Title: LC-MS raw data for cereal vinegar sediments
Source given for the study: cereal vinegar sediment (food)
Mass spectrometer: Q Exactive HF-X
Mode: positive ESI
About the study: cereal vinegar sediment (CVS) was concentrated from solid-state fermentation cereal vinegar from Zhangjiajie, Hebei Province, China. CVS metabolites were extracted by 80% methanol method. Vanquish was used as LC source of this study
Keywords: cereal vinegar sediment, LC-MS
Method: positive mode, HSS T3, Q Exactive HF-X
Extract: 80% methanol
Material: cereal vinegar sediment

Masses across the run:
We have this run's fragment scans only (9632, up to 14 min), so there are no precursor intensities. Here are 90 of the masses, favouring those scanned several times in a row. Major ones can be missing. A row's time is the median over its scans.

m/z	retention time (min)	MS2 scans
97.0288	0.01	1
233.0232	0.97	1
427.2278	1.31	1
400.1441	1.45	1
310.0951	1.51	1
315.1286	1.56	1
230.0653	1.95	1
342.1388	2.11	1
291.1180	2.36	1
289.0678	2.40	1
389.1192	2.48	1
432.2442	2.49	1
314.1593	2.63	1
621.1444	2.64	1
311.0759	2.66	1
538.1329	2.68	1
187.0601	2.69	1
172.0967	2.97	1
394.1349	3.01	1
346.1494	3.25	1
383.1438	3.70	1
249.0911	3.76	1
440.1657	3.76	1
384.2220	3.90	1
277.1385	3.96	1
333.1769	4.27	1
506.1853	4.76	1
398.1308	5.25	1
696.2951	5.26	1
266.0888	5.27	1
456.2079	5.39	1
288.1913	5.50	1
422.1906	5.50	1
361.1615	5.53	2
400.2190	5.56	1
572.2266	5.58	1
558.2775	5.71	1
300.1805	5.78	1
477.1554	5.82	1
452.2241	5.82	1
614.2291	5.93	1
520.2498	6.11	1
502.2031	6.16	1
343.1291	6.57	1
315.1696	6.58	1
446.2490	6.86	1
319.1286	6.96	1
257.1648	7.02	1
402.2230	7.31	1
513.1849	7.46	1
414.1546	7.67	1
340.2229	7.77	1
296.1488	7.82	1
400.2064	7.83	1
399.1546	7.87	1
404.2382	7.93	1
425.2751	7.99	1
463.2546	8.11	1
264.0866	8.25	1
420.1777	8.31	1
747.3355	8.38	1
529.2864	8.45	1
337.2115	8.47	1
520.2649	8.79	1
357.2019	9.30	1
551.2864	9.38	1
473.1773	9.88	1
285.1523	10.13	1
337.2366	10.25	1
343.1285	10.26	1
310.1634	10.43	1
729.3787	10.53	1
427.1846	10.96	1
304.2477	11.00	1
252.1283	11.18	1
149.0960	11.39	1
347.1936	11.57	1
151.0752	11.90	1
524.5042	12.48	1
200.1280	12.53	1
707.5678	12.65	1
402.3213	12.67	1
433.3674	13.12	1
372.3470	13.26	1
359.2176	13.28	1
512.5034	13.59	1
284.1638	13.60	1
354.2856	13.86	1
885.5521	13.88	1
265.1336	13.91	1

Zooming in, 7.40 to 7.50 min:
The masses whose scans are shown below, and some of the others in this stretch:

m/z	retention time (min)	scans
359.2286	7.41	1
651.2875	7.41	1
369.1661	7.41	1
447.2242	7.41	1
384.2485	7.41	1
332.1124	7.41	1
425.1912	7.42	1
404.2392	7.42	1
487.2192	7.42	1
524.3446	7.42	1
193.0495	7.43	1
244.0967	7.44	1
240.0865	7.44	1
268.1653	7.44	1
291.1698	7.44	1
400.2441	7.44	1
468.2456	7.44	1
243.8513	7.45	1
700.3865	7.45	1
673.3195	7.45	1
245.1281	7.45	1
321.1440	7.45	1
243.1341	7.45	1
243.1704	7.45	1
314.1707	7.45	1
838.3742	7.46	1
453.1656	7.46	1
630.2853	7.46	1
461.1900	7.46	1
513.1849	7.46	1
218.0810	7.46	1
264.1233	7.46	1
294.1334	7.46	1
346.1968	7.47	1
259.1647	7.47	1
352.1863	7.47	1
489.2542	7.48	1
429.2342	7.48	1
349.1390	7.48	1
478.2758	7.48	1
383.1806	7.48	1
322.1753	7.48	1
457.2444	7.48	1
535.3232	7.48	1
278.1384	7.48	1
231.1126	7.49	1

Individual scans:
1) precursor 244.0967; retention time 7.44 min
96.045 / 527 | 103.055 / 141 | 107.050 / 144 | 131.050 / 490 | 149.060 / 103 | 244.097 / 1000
Ion formula C14H14NO3+; adduct and structure open. Class: Phenylpropanoic acids.
Peaks: 244.097 = C14H14NO3+ precursor; 149.060 = C9H9O2+ (loss of C5H5NO); 131.050 = C9H7O+; 107.050 = C7H7O+; 103.055 = C8H7+; 96.045 = C5H6NO+

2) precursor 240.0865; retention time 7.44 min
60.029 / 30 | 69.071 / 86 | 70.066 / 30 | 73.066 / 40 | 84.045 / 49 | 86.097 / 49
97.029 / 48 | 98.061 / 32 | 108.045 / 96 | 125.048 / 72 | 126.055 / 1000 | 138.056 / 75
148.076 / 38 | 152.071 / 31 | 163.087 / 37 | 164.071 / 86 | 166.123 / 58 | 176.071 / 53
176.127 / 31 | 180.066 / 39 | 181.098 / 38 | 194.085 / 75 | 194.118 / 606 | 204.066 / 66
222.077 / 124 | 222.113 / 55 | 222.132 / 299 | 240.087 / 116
Ion formula C11H14NO5+; adduct and structure open.
Peaks: 240.087 = C11H14NO5+ precursor; 222.077 = C11H12NO4+ (loss of H2O); 204.066 = C11H10NO3+ (loss of 2 H2O); 176.071 = C10H10NO2+ (loss of CH2O2 + H2O); 164.071 = C9H10NO2+ (loss of C2H4O3); 138.056 = C7H8NO2+; 126.055 = C6H8NO2+; 108.045 = C6H6NO+; 97.029 = C5H5O2+; 84.045 = C4H6NO+; 73.066 = C4H9O+; 69.071 = C5H9+

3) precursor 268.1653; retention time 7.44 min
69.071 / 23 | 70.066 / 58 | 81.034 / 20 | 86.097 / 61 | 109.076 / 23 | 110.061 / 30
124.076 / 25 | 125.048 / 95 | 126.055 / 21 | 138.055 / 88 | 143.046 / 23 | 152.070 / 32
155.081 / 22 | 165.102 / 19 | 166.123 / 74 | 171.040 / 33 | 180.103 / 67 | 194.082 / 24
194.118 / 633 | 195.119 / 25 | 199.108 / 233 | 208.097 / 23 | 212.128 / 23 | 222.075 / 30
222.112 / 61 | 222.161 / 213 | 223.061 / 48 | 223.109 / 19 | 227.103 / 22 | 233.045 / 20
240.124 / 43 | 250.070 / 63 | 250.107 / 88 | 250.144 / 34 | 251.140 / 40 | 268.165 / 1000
Ion formula C13H22N3O3+; adduct and structure open.
Peaks: 268.165 = C13H22N3O3+ precursor; 251.140 = C13H19N2O3+ (loss of NH3); 222.161 = C12H20N3O+ (loss of CH2O2); 199.108 = C9H15N2O3+ (loss of C4H7N); 194.118 = C11H16NO2+ (loss of C2H6N2O); 180.103 = C10H14NO2+ (loss of C3H8N2O); 166.123 = C10H16NO+; 138.055 = C7H8NO2+; 125.048 = C6H7NO2+•; 110.061 = C6H8NO+; 86.097 = C5H12N+; 70.066 = C4H8N+

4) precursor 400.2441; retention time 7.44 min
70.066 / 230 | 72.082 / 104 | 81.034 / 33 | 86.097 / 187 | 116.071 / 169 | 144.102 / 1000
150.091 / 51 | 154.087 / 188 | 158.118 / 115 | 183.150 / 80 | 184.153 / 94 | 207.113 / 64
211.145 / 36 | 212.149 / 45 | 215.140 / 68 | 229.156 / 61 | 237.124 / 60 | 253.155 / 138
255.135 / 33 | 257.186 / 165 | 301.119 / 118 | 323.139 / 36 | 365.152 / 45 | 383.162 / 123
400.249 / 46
Likely formula C19H33N3O6 ([M+H]+, ion C19H34N3O6+).
Peaks: 400.249 = C19H34N3O6+ precursor; 257.186 = C13H25N2O3+; 253.155 = C13H21N2O3+; 237.124 = C12H17N2O3+; 229.156 = C11H21N2O3+; 215.140 = C10H19N2O3+; 207.113 = C11H15N2O2+; 183.150 = C10H19N2O+; 158.118 = C8H16NO2+; 154.087 = C8H12NO2+; 150.091 = C9H12NO+; 144.102 = C7H14NO2+; 116.071 = C5H10NO2+; 86.097 = C5H12N+; 72.082 = C4H10N+; 70.066 = C4H8N+

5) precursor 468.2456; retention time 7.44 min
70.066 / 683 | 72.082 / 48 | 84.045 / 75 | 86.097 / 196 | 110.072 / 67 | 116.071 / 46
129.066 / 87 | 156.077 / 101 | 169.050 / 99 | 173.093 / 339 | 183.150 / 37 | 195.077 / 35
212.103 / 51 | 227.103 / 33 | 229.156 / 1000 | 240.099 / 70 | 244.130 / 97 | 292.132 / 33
Likely formula C21H33N5O7 ([M+H]+, ion C21H34N5O7+).
Peaks: 244.130 = C10H18N3O4+; 240.099 = C10H14N3O4+; 229.156 = C11H21N2O3+; 212.103 = C9H14N3O3+; 173.093 = C7H13N2O3+; 169.050 = C8H9O4+; 156.077 = C6H10N3O2+; 129.066 = C5H9N2O2+; 116.071 = C5H10NO2+; 110.072 = C5H8N3+; 86.097 = C5H12N+; 84.045 = C4H6NO+; 72.082 = C4H10N+; 70.066 = C4H8N+
Possible structures for C21H33N5O7 [M+H]+ (probability): CC(C)CC(NC(=O)C1CCCN1C(=O)C(CCC(N)=O)NC(=O)C1CCC(=O)N1)C(=O)O, p=20%; CCC(C)C(NC(=O)C1CCCN1C(=O)C(CCC(N)=O)NC(=O)C1CCC(=O)N1)C(=O)O (in silico), p=6%; none of these, p=74%

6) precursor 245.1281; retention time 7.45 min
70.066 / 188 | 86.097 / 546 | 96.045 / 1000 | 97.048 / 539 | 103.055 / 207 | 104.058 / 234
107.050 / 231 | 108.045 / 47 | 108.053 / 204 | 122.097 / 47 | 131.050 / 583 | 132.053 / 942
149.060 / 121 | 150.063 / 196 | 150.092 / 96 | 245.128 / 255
Ion formula C14H17N2O2+; adduct and structure open.
Peaks: 245.128 = C14H17N2O2+ precursor; 150.092 = C9H12NO+ (loss of C5H5NO); 149.060 = C9H9O2+ (loss of C5H8N2); 131.050 = C9H7O+; 122.097 = C8H12N+; 108.045 = C6H6NO+; 107.050 = C7H7O+; 103.055 = C8H7+; 96.045 = C5H6NO+; 86.097 = C5H12N+; 70.066 = C4H8N+
Possible structures for C14H16N2O2 [M+H]+ (probability): cyclo(L-Phe-D-Pro), O=C1NC(Cc2ccccc2)C(=O)N2CCCC12, p=13%; N-(2-oxopiperidin-3-yl)-3-phenylprop-2-enamide, O=C(C=Cc1ccccc1)NC1CCCNC1=O, p=3%; none of these, p=84%

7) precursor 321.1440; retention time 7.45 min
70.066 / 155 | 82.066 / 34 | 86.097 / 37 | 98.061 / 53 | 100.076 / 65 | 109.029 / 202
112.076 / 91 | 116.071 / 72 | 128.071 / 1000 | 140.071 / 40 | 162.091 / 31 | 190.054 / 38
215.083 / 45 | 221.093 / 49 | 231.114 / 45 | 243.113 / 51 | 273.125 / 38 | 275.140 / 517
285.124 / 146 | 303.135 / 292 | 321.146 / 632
Likely formula C16H20N2O5 ([M+H]+, ion C16H21N2O5+).
Peaks: 321.146 = C16H21N2O5+ precursor; 303.135 = C16H19N2O4+ (loss of H2O); 285.124 = C16H17N2O3+ (loss of 2 H2O); 275.140 = C15H19N2O3+ (loss of CH2O2); 243.113 = C14H15N2O2+ (loss of C2H6O3); 231.114 = C13H15N2O2+ (loss of C3H6O3); 221.093 = C11H13N2O3+; 215.083 = C12H11N2O2+; 128.071 = C6H10NO2+; 116.071 = C5H10NO2+; 112.076 = C6H10NO+; 109.029 = C6H5O2+; 100.076 = C5H10NO+; 98.061 = C5H8NO+; 70.066 = C4H8N+

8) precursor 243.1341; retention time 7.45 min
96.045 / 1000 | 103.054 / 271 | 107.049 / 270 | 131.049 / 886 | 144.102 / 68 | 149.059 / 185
Best ion formula, uncertain: C11H19N2O4+. Another ion of the same compound would help confirm this.
Peaks: 149.059 = C9H9O2+; 144.102 = C7H14NO2+ (loss of C4H5NO2); 131.049 = C9H7O+; 107.049 = C7H7O+; 103.054 = C8H7+; 96.045 = C5H6NO+

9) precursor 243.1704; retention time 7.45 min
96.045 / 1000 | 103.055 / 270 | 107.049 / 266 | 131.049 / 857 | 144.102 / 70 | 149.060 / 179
Best ion formula, uncertain: C12H23N2O3+. This scan alone may not settle the call.
Peaks: 144.102 = C7H14NO2+ (loss of C5H9NO); 131.049 = C9H7O+; 107.049 = C7H7O+; 103.055 = C8H7+; 96.045 = C5H6NO+

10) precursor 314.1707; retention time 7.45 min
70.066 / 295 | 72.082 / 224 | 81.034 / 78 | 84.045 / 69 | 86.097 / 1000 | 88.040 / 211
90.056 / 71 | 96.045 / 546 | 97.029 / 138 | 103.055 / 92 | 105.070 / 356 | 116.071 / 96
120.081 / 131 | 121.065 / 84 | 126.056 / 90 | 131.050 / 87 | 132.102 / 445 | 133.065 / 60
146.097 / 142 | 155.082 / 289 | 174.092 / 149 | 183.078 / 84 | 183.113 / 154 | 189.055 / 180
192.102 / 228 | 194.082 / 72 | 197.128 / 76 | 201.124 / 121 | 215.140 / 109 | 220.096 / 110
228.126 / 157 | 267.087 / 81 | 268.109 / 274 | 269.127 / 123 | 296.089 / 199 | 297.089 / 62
Likely formula C14H23N3O5 ([M+H]+, ion C14H24N3O5+). This scan alone may not settle the call.
Peaks: 269.127 = C13H19NO5+•; 215.140 = C10H19N2O3+ (loss of C4H5NO2); 201.124 = C9H17N2O3+; 194.082 = C10H12NO3+; 192.102 = C11H14NO2+; 189.055 = C11H9O3+; 183.113 = C9H15N2O2+; 183.078 = C8H11N2O3+; 174.092 = C11H12NO+; 155.082 = C7H11N2O2+; 146.097 = C10H12N+; 133.065 = C9H9O+; 132.102 = C6H14NO2+; 131.050 = C9H7O+; 126.056 = C6H8NO2+; 121.065 = C8H9O+; 120.081 = C8H10N+; 116.071 = C5H10NO2+; 105.070 = C8H9+; 103.055 = C8H7+; 97.029 = C5H5O2+; 96.045 = C5H6NO+; 90.056 = C3H8NO2+; 88.040 = C3H6NO2+; 86.097 = C5H12N+; 84.045 = C4H6NO+; 81.034 = C5H5O+; 72.082 = C4H10N+; 70.066 = C4H8N+

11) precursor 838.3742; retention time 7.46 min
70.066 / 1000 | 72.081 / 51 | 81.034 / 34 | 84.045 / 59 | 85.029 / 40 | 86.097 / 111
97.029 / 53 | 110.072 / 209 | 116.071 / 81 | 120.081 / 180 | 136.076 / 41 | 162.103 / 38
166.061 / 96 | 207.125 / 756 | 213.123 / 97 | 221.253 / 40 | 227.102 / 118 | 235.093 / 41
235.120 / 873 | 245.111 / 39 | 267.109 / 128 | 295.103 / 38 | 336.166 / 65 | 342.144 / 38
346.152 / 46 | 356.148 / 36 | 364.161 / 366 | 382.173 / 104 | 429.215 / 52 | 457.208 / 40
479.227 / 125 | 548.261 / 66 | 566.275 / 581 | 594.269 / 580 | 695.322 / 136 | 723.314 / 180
Fragments with one fitting formula: 120.081 C8H10N+, 116.071 C5H10NO2+, 110.072 C5H8N3+, 97.029 C5H5O2+, 86.097 C5H12N+, 84.045 C4H6NO+, 72.081 C4H10N+, 70.066 C4H8N+. Commonly read as 120.081 (phenylalanine immonium), 110.072 (histidine immonium), 70.066 (proline immonium), though other structures fit.

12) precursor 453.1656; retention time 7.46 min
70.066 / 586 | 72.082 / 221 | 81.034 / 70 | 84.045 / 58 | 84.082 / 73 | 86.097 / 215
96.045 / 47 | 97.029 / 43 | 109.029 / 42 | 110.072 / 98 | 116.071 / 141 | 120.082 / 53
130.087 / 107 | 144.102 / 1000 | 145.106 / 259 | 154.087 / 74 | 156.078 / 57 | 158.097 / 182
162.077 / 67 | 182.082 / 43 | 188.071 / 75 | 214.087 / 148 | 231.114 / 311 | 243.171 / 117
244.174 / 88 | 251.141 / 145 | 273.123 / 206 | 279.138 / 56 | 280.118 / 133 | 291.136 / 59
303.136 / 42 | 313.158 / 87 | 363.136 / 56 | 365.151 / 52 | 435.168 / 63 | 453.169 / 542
Fragments with one fitting formula: 162.077 C6H12NO4+, 158.097 C11H12N+, 156.078 C6H10N3O2+, 154.087 C8H12NO2+, 144.102 C7H14NO2+, 130.087 C6H12NO2+, 120.082 C8H10N+, 116.071 C5H10NO2+, 110.072 C5H8N3+, 86.097 C5H12N+, 84.082 C5H10N+, 84.045 C4H6NO+, 81.034 C5H5O+, 72.082 C4H10N+, 70.066 C4H8N+. Commonly read as 86.097 (leucine or isoleucine immonium), 70.066 (proline immonium), though other structures fit.

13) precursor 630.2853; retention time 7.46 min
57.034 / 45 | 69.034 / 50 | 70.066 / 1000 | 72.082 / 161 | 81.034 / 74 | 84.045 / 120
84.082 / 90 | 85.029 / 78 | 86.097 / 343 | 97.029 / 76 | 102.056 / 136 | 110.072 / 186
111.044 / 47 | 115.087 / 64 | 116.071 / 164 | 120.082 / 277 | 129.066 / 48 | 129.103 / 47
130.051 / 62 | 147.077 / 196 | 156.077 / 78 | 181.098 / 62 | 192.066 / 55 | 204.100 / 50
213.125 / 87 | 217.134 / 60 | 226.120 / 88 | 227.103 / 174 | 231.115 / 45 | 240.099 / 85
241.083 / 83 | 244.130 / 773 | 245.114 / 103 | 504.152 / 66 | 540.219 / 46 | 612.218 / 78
Fragments with one fitting formula: 147.077 C5H11N2O3+, 130.051 C5H8NO3+, 120.082 C8H10N+, 116.071 C5H10NO2+, 115.087 C5H11N2O+, 110.072 C5H8N3+, 102.056 C4H8NO2+, 97.029 C5H5O2+, 86.097 C5H12N+, 85.029 C4H5O2+, 84.082 C5H10N+, 84.045 C4H6NO+, 81.034 C5H5O+, 72.082 C4H10N+, 70.066 C4H8N+, 69.034 C4H5O+. Commonly read as 120.082 (phenylalanine immonium), 110.072 (histidine immonium), 86.097 (leucine or isoleucine immonium), though other structures fit.

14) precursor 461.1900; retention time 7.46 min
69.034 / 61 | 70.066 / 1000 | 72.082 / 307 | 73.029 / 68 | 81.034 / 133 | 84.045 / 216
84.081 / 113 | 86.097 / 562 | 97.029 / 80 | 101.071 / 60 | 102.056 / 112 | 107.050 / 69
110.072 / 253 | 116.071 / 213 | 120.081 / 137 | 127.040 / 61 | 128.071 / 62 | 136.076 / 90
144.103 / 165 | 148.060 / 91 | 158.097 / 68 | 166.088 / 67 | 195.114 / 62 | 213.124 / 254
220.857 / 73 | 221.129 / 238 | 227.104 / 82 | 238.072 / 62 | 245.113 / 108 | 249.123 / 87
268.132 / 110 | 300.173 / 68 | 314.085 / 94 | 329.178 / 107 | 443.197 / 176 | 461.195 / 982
Fragments with one fitting formula: 158.097 C11H12N+, 144.103 C7H14NO2+, 136.076 C8H10NO+, 128.071 C6H10NO2+, 127.040 C6H7O3+, 120.081 C8H10N+, 116.071 C5H10NO2+, 110.072 C5H8N3+, 107.050 C7H7O+, 102.056 C4H8NO2+, 101.071 C4H9N2O+, 86.097 C5H12N+, 84.081 C5H10N+, 84.045 C4H6NO+, 81.034 C5H5O+, 73.029 C3H5O2+, 72.082 C4H10N+, 70.066 C4H8N+, 69.034 C4H5O+. Commonly read as 110.072 (histidine immonium), 86.097 (leucine or isoleucine immonium), 84.045 (glutamate or glutamine fragment), though other structures fit.

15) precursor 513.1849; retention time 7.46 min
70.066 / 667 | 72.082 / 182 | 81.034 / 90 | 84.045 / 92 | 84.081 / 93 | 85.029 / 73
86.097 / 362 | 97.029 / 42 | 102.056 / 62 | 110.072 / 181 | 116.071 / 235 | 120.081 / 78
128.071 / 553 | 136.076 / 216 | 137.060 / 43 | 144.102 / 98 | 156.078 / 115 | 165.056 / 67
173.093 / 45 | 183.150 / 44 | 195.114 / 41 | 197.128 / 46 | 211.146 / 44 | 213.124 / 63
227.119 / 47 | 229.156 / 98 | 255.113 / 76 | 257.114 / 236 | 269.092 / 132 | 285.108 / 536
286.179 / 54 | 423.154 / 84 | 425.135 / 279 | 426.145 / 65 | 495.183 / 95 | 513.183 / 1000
Fragments with one fitting formula: 173.093 C7H13N2O3+, 156.078 C6H10N3O2+, 144.102 C7H14NO2+, 136.076 C8H10NO+, 128.071 C6H10NO2+, 120.081 C8H10N+, 116.071 C5H10NO2+, 110.072 C5H8N3+, 102.056 C4H8NO2+, 97.029 C5H5O2+, 86.097 C5H12N+, 85.029 C4H5O2+, 84.081 C5H10N+, 84.045 C4H6NO+, 81.034 C5H5O+, 70.066 C4H8N+. Commonly read as 136.076 (tyrosine immonium), 110.072 (histidine immonium), 86.097 (leucine or isoleucine immonium), though other structures fit.

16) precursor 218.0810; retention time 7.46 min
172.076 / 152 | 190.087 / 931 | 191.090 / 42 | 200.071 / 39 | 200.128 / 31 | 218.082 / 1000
Likely formula C12H11NO3 ([M+H]+, ion C12H12NO3+).
Peaks: 218.082 = C12H12NO3+ precursor; 200.071 = C12H10NO2+ (loss of H2O); 190.087 = C11H12NO2+ (loss of CO); 172.076 = C11H10NO+ (loss of CH2O2)

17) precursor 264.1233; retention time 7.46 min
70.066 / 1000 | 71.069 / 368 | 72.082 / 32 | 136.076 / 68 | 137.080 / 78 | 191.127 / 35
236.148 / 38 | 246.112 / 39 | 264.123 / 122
Likely formula C14H17NO4 ([M+H]+, ion C14H18NO4+).
Peaks: 264.123 = C14H18NO4+ precursor; 136.076 = C8H10NO+; 70.066 = C4H8N+

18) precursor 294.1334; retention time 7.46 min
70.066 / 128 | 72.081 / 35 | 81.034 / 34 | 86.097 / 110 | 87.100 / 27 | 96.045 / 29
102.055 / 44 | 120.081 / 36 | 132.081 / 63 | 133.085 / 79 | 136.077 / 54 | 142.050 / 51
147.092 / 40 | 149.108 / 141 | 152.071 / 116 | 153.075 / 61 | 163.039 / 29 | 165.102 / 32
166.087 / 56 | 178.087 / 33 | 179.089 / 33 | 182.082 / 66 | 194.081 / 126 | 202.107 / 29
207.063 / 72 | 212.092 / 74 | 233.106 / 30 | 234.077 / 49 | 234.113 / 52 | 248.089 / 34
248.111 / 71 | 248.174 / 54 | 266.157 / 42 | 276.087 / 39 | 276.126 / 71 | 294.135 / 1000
Likely formula C15H19NO5 ([M+H]+, ion C15H20NO5+).
Peaks: 294.135 = C15H20NO5+ precursor; 234.113 = C13H16NO3+ (loss of C2H4O2); 234.077 = C12H12NO4+ (loss of C3H8O); 233.106 = C13H15NO3+•; 194.081 = C10H12NO3+; 182.082 = C9H12NO3+; 178.087 = C10H12NO2+; 166.087 = C9H12NO2+; 163.039 = C9H7O3+; 152.071 = C8H10NO2+; 142.050 = C6H8NO3+; 136.077 = C8H10NO+; 132.081 = C9H10N+; 120.081 = C8H10N+; 102.055 = C4H8NO2+; 96.045 = C5H6NO+; 86.097 = C5H12N+; 81.034 = C5H5O+; 72.081 = C4H10N+; 70.066 = C4H8N+

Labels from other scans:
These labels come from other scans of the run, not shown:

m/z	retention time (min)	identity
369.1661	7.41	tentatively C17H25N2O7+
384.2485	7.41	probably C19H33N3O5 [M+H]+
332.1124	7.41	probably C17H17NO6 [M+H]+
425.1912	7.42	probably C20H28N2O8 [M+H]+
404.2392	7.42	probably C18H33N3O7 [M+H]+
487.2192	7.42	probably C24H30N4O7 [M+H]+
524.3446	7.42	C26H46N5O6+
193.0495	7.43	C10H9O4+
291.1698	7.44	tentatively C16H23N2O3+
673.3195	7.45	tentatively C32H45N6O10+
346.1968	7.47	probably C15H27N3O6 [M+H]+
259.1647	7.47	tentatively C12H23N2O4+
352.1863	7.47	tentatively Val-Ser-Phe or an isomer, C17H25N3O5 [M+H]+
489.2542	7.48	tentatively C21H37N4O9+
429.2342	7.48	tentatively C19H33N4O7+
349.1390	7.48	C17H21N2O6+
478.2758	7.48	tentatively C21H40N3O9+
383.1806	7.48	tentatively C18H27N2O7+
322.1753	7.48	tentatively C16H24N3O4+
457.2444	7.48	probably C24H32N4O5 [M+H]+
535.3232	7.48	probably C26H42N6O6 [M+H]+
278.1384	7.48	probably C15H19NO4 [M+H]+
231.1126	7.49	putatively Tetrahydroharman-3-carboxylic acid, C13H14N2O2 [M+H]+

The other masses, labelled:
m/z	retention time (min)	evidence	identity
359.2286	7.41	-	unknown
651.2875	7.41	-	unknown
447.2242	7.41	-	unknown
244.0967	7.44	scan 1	C14H14NO3+
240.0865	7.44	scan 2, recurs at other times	C11H14NO5+ (perhaps background, or a peak's tail)
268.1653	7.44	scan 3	C13H22N3O3+
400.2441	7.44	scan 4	probably C19H33N3O6 [M+H]+
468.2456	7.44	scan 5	probably C21H33N5O7 [M+H]+
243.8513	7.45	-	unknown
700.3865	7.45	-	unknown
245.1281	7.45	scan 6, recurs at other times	C14H17N2O2+ (perhaps background, or a peak's tail)
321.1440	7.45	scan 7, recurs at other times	probably C16H20N2O5 [M+H]+ (perhaps background, or a peak's tail)
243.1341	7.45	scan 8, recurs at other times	tentatively C11H19N2O4+ (perhaps background, or a peak's tail)
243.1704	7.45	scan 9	tentatively C12H23N2O3+
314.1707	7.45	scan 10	probably C14H23N3O5 [M+H]+
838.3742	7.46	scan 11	unknown
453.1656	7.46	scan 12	unknown
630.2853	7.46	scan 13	unknown
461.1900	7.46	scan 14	unknown
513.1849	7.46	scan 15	unknown
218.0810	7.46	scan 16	probably C12H11NO3 [M+H]+
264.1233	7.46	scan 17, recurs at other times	probably C14H17NO4 [M+H]+ (perhaps background, or a peak's tail)
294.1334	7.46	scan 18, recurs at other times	probably C15H19NO5 [M+H]+ (perhaps background, or a peak's tail)